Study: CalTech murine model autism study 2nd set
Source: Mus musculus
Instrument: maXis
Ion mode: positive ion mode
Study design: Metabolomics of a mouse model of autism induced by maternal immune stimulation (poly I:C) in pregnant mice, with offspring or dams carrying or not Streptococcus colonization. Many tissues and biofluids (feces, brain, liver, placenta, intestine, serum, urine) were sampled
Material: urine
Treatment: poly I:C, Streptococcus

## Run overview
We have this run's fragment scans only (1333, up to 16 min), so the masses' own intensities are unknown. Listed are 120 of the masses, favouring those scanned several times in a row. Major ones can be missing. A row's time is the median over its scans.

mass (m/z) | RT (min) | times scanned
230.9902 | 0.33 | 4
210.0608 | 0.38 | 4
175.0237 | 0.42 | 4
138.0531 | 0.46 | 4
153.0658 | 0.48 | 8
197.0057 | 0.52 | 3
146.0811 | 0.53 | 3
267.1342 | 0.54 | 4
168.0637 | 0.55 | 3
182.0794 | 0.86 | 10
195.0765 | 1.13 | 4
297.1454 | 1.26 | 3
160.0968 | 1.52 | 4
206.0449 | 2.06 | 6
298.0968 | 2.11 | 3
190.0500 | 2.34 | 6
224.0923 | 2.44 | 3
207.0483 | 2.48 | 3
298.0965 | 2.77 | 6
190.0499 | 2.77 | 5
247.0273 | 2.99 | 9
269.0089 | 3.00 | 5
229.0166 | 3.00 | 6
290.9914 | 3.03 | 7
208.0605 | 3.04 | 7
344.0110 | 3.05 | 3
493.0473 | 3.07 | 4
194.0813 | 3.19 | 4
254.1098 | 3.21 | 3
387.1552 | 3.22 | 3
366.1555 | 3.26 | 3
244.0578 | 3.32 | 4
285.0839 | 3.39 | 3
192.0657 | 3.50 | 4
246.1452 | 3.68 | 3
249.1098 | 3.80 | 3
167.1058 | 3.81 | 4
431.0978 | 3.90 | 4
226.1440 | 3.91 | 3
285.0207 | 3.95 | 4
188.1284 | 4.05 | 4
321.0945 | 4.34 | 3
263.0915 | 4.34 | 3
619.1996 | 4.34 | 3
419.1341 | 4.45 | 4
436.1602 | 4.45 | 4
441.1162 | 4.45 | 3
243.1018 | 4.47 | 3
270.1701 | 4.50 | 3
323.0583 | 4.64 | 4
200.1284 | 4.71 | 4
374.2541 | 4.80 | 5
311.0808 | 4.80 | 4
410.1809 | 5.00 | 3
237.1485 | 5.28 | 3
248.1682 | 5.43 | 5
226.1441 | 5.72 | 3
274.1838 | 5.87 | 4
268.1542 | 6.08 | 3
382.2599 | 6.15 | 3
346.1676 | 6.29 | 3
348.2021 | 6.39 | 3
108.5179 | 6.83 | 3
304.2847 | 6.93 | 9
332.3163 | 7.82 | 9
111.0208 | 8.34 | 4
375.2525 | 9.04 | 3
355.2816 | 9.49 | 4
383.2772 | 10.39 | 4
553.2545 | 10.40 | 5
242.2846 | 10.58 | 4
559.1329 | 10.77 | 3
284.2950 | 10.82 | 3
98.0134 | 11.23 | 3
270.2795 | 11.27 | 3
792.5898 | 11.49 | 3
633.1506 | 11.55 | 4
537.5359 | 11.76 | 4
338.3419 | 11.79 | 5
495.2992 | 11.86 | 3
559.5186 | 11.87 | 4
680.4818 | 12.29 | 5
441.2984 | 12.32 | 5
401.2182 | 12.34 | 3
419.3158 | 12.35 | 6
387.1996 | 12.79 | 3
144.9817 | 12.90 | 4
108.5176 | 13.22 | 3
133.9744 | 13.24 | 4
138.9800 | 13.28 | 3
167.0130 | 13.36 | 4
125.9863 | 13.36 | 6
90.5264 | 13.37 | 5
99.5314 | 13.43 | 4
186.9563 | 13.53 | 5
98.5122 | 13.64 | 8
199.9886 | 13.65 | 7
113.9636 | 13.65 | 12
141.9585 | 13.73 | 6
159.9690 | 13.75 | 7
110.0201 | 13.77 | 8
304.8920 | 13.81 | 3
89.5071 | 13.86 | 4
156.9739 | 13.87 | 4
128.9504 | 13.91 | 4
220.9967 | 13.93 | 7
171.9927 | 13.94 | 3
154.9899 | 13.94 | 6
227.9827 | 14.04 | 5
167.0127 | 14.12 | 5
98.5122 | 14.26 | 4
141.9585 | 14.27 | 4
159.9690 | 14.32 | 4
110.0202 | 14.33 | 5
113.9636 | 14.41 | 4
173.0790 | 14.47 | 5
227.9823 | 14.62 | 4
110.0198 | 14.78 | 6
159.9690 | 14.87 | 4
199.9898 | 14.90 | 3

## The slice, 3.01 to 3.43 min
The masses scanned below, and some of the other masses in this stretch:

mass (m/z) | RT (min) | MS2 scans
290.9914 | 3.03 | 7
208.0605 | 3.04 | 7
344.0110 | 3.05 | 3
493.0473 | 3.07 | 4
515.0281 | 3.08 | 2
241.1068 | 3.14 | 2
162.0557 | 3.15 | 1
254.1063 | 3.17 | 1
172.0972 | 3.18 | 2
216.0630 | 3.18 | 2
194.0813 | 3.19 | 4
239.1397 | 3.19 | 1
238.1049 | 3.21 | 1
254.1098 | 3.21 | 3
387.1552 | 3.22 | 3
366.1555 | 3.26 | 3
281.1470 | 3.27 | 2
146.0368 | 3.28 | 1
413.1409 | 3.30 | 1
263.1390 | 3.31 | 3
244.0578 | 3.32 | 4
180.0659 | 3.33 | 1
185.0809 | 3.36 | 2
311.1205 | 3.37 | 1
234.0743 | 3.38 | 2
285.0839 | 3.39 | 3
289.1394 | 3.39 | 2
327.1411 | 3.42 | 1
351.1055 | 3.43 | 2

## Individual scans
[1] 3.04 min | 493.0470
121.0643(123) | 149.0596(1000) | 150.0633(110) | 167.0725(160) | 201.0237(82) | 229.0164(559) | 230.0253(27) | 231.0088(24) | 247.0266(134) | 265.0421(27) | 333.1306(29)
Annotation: Tentative composition C18H21O12S2+.
Fragment ions:
- 121.0643: C8H9O+
- 149.0596: C9H9O2+
- 229.0164: C9H9O5S+

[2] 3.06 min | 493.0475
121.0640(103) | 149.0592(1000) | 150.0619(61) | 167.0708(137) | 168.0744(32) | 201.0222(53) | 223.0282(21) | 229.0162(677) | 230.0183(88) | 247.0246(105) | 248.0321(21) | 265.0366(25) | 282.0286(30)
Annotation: Tentative composition C18H21O12S2+.
Fragment ions:
- 121.0640: C8H9O+
- 149.0592: C9H9O2+
- 167.0708: C9H11O3+
- 201.0222: C8H9O4S+

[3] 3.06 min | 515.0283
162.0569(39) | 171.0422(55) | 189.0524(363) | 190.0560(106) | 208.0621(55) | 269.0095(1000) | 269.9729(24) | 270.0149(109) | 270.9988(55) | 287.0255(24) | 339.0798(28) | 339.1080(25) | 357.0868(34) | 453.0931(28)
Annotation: Tentative composition C18H20NaO12S2+. This ion alone may not settle the call.
Fragment ions:
- 171.0422: C9H8NaO2+
- 189.0524: C9H10NaO3+

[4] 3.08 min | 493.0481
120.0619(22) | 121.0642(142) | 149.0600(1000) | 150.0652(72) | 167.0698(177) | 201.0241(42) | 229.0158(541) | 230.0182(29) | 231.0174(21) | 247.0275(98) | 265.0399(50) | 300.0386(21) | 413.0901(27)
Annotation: Tentative composition C18H21O12S2+.
Fragment ions:
- 121.0642: C8H9O+
- 149.0600: C9H9O2+
- 167.0698: C9H11O3+
- 247.0275: C9H11O6S+

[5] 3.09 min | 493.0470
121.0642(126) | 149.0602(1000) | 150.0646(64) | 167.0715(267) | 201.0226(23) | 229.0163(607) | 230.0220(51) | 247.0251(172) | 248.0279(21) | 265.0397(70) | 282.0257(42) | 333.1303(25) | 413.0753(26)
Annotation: Tentative composition C18H21O12S2+.
Fragment ions:
- 121.0642: C8H9O+
- 149.0602: C9H9O2+
- 167.0715: C9H11O3+
- 229.0163: C9H9O5S+

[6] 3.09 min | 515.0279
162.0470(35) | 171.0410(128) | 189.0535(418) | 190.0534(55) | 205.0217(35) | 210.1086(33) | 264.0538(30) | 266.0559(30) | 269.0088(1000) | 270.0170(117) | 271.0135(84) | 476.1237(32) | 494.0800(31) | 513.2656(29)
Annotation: Tentative composition C18H20NaO12S2+. This ion alone may not settle the call.
Fragment ions:
- 171.0410: C9H8NaO2+

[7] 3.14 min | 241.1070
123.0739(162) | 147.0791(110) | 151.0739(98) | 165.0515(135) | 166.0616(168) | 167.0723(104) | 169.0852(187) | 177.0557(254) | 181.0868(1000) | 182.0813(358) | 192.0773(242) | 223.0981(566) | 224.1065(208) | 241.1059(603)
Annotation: Ion C12H17O5+, likely [M+H]+ of C12H16O5; structure open.
Fragment ions:
- 166.0616: C9H10O3+•
- 169.0852: C9H13O3+ loss of C3H4O2
- 177.0557: C10H9O3+
- 181.0868: C10H13O3+ loss of C2H4O2
- 192.0773: C11H12O3+•
- 223.0981: C12H15O4+ loss of H2O
- 241.1059: precursor

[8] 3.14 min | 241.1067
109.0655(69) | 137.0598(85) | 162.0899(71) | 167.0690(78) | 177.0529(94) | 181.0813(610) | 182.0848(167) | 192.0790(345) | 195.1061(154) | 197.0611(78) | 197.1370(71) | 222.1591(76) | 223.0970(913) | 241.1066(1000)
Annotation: Ion C12H17O5+, likely [M+H]+ of C12H16O5; structure open.
Fragment ions:
- 109.0655: C7H9O+ loss of C5H8O4
- 137.0598: C8H9O2+ loss of C4H8O3
- 192.0790: C11H12O3+•
- 223.0970: C12H15O4+ loss of H2O
- 241.1066: precursor

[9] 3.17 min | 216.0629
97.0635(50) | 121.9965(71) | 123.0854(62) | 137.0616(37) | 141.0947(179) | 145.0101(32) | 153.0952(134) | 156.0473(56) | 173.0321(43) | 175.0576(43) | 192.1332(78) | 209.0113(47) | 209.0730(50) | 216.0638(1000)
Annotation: Tentative composition C10H11NNaO3+.

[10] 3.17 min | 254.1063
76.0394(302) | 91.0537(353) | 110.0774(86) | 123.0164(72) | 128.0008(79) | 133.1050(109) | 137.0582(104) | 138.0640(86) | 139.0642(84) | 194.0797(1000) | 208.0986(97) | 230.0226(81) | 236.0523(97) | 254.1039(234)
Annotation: Formula: undetermined. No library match.

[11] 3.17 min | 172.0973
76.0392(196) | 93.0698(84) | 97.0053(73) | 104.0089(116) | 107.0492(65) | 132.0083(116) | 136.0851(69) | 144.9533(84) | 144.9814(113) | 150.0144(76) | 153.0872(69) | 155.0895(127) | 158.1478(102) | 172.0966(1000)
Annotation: Tentative composition C8H14NO3+.

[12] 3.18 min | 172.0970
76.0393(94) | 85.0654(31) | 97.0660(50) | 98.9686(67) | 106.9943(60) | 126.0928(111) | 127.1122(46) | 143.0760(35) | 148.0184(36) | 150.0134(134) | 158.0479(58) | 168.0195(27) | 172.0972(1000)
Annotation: Ion C8H14NO3+, likely [M+H]+ of C8H13NO3; structure open.

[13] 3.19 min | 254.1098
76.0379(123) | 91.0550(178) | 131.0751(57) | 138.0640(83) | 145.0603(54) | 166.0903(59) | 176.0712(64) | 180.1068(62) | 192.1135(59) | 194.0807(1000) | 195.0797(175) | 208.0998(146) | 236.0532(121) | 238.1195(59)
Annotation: Formula: undetermined. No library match.

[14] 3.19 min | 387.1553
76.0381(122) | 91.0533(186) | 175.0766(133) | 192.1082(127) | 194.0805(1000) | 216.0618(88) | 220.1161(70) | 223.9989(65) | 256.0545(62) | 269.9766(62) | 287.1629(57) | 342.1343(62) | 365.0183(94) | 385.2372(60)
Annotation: Composition C20H23N2O6+; not identified further. This scan alone may not settle the call.
Fragment ions:
- 91.0533: C7H7+
- 175.0766: C11H11O2+
- 194.0805: C10H12NO3+ loss of C10H11NO3
- 287.1629: C18H23O3+ loss of C2N2O3
- 342.1343: C19H20NO5+ loss of CH3NO

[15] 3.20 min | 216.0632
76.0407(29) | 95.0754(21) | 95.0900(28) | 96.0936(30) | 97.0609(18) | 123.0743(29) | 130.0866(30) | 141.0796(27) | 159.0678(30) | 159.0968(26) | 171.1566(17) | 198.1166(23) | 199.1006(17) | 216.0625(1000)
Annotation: Composition C10H11NNaO3+; not identified further. This ion alone may not settle the call.

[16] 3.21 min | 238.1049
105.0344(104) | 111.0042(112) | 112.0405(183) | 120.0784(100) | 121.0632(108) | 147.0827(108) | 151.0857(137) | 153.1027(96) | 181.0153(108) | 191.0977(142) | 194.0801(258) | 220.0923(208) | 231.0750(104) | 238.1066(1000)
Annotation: Candidate ion formulas, none certain: C7H16N3O6+ 0.10. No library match.

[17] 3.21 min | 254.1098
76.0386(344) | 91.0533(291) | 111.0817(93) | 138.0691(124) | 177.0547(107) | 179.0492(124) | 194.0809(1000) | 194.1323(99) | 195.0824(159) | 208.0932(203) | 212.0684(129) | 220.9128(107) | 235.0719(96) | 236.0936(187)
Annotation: Formula: undetermined. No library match.

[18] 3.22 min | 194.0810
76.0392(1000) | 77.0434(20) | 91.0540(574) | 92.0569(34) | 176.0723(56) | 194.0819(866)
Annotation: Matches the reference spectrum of Phenylacetylglycine. Formula C10H11NO3, ion [M+H]+, structure O=C(O)CNC(=O)Cc1ccccc1.
Fragment ions:
- 76.0392: C2H6NO2+ loss of C8H6O
- 91.0540: C7H7+ benzyl/tropylium
- 176.0723: C10H10NO2+ loss of H2O
- 194.0819: precursor

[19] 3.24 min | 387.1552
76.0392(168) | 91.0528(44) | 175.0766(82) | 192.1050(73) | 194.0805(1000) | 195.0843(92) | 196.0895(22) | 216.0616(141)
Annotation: Appears at about the same time as scan 18, and the two masses fit one molecule, C10H11NO3, as [M+H]+ there and [2M+H]+ here. That would make the ion C20H23N2O6+.
Fragment ions:
- 76.0392: C2H6NO2+
- 175.0766: C11H11O2+
- 194.0805: C10H12NO3+ loss of C10H11NO3
- 216.0616: C9H12O6+•

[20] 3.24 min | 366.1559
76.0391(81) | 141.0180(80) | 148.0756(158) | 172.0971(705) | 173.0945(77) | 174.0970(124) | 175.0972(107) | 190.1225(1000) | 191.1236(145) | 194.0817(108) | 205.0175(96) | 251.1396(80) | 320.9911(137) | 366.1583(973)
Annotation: Tentative composition C18H24NO7+.
Fragment ions:
- 76.0391: C2H6NO2+
- 141.0180: C6H5O4+
- 148.0756: C9H10NO+
- 172.0971: C8H14NO3+ loss of C10H10O4
- 175.0972: C8H15O4+ loss of C10H9NO3
- 190.1225: C12H16NO+ loss of C6H8O6
- 194.0817: C10H12NO3+ loss of C8H12O4
- 366.1583: precursor

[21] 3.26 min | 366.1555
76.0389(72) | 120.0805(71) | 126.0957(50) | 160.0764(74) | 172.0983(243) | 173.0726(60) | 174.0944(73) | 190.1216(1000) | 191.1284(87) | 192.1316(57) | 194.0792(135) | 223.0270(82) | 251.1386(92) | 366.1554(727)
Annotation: Ion C18H24NO7+, likely [M+H]+ of C18H23NO7; structure open.
Fragment ions:
- 76.0389: C2H6NO2+
- 120.0805: C8H10N+
- 160.0764: C10H10NO+
- 172.0983: C8H14NO3+ loss of C10H10O4
- 190.1216: C12H16NO+ loss of C6H8O6
- 191.1284: C9H19O4+ loss of C9H5NO3
- 366.1554: precursor

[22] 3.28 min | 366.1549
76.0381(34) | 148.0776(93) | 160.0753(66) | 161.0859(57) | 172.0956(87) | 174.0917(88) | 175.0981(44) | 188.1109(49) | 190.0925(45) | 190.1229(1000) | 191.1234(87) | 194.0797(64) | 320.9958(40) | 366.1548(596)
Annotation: Ion C18H24NO7+, likely [M+H]+ of C18H23NO7; structure open.
Fragment ions:
- 160.0753: C10H10NO+
- 174.0917: C11H12NO+ loss of C7H12O6
- 175.0981: C8H15O4+ loss of C10H9NO3
- 190.1229: C12H16NO+ loss of C6H8O6
- 366.1548: precursor

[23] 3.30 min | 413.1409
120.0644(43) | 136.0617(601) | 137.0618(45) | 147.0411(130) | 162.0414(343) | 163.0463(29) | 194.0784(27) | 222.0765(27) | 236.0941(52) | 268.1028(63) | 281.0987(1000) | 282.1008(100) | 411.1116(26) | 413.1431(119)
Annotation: Tentative: N6-Threonylcarbamoyladenosine (C15H20N6O8, [M+H]+), CC(O)C(NC(=O)Nc1ncnc2c1ncn2C1OC(CO)C(O)C1O)C(=O)O, or a close isomer.
Fragment ions:
- 162.0414: C6H4N5O+
- 413.1431: precursor

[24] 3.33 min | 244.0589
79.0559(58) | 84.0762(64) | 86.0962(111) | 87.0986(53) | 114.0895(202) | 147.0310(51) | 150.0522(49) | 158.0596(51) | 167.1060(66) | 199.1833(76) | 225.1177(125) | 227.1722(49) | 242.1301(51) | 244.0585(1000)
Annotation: Losses from the precursor: C3H2O3 to 158.0596. Formula: undetermined. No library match.

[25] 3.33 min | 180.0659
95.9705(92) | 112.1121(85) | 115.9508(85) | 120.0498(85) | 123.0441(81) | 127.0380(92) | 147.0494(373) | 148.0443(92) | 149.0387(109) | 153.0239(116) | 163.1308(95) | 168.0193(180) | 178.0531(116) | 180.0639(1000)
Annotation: Formula: undetermined. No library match.

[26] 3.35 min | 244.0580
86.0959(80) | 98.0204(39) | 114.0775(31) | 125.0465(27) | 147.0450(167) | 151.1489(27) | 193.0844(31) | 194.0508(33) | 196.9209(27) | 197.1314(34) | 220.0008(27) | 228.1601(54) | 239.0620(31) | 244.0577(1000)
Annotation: Formula: undetermined. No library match.

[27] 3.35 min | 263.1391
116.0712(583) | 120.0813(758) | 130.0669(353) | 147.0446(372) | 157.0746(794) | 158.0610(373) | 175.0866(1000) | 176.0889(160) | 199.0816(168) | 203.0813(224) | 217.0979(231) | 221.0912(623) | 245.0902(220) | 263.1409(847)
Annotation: Tentative composition C14H19N2O3+.
Fragment ions:
- 116.0712: C5H10NO2+ loss of C9H9NO
- 120.0813: C8H10N+ loss of C6H9NO3
- 147.0446: C9H7O2+ loss of C5H12N2O
- 158.0610: C10H8NO+ loss of C4H11NO2
- 175.0866: C10H11N2O+ loss of C4H8O2
- 203.0813: C11H11N2O2+ loss of C3H8O
- 217.0979: C12H13N2O2+ loss of C2H6O
- 221.0912: C11H13N2O3+ loss of C3H6
- 263.1409: precursor

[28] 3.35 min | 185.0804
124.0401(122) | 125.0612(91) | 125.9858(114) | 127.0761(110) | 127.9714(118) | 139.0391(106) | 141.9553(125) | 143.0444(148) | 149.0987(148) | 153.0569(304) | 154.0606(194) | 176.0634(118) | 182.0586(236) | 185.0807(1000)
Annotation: Tentative composition C9H13O4+. The call may need more than this one scan.

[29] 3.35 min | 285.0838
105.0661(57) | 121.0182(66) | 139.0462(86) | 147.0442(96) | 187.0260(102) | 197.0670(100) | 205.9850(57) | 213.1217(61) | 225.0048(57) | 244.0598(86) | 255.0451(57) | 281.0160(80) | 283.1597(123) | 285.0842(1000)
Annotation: Tentative composition C13H14N2NaO4+. This ion alone may not settle the call.

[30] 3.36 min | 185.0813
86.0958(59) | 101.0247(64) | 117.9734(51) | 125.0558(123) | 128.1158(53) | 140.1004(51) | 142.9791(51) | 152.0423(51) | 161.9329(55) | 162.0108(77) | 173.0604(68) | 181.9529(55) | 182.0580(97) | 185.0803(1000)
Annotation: Formula: undetermined. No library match.

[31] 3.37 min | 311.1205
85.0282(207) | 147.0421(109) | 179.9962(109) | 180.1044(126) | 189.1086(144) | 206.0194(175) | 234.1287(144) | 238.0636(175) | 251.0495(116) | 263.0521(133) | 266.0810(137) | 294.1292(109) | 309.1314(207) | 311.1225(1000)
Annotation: Tentative composition C12H20N2NaO6+. This ion alone may not settle the call.

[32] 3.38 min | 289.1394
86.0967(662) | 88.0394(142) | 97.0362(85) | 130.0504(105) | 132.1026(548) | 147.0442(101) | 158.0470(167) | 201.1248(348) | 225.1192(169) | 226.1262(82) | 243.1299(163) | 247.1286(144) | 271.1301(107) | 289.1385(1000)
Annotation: Ion C12H21N2O6+, likely [M+H]+ of C12H20N2O6; structure open. Likely class: Carboxylic acids and derivatives.
Fragment ions:
- 86.0967: C5H12N+
- 88.0394: C3H6NO2+
- 130.0504: C5H8NO3+ loss of C7H13NO3
- 132.1026: C6H14NO2+ loss of C6H7NO4
- 147.0442: C9H7O2+
- 158.0470: C9H6N2O+•
- 201.1248: C9H17N2O3+ loss of C3H4O3
- 247.1286: C10H19N2O5+ loss of C2H2O
- 271.1301: C12H19N2O5+ loss of H2O
- 289.1385: precursor

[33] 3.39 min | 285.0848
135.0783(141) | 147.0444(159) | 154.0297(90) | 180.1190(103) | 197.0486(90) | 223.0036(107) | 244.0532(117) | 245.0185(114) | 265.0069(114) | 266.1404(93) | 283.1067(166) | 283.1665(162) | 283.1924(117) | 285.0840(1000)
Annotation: Tentative composition C13H14N2NaO4+. This ion alone may not settle the call.

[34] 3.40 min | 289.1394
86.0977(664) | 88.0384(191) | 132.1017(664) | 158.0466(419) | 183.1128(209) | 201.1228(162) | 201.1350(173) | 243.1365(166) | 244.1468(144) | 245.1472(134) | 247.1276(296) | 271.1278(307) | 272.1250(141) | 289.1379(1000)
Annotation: Ion C12H21N2O6+, likely [M+H]+ of C12H20N2O6; structure open. Likely class: Carboxylic acids and derivatives.
Fragment ions:
- 86.0977: C5H12N+
- 88.0384: C3H6NO2+
- 132.1017: C6H14NO2+ loss of C6H7NO4
- 158.0466: C9H6N2O+•
- 183.1128: C9H15N2O2+ loss of C3H6O4
- 201.1228: C9H17N2O3+ loss of C3H4O3
- 247.1276: C10H19N2O5+ loss of C2H2O
- 271.1278: C12H19N2O5+ loss of H2O
- 289.1379: precursor

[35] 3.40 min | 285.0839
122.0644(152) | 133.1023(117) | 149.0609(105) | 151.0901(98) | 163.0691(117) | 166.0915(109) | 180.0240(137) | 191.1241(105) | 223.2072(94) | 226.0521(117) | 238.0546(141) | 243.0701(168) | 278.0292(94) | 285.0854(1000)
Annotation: Tentative composition C13H14N2NaO4+. This ion alone may not settle the call.

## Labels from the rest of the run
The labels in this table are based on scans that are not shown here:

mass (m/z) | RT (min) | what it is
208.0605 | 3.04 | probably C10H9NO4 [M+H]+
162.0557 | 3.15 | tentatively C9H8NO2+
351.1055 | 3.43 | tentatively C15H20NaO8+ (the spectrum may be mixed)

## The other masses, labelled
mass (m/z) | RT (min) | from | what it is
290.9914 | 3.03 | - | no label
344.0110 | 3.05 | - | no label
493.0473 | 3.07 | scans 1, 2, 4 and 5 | tentatively C18H21O12S2+
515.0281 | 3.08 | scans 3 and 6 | tentatively C18H20NaO12S2+
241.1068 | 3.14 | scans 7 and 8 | probably C12H16O5 [M+H]+
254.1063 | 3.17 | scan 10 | no label
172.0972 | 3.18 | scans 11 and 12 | probably C8H13NO3 [M+H]+
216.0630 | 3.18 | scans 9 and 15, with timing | probably [M+Na]+ of the molecule that gives 194.0813 (putatively Phenylacetylglycine)
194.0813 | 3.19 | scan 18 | putatively Phenylacetylglycine, C10H11NO3 [M+H]+
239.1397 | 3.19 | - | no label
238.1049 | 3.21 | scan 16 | no label
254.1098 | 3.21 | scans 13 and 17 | no label
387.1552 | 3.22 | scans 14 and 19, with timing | probably [2M+H]+ of the molecule that gives 194.0813 (putatively Phenylacetylglycine)
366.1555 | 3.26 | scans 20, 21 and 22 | probably C18H23NO7 [M+H]+
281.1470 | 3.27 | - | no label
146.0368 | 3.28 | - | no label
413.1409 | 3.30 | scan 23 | tentatively N6-Threonylcarbamoyladenosine or an isomer, C15H20N6O8 [M+H]+
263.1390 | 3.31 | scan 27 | tentatively C14H19N2O3+
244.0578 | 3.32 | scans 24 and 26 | no label
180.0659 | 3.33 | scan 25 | no label
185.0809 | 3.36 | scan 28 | tentatively C9H13O4+
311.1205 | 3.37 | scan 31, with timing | probably [M+Na]+ of the molecule that gives 289.1394 (C12H20N2O6)
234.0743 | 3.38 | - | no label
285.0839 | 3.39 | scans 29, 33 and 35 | tentatively C13H14N2NaO4+
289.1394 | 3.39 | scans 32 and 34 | probably C12H20N2O6 [M+H]+
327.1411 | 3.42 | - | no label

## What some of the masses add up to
- At 3.19 min, 3 masses probably come from one molecule, putatively Phenylacetylglycine (C10H11NO3): 194.0813 [M+H]+, 216.0630 [M+Na]+ and 387.1552 [2M+H]+.
- At 3.39 min, 2 masses probably come from one molecule, C12H20N2O6: 289.1394 [M+H]+ and 311.1205 [M+Na]+.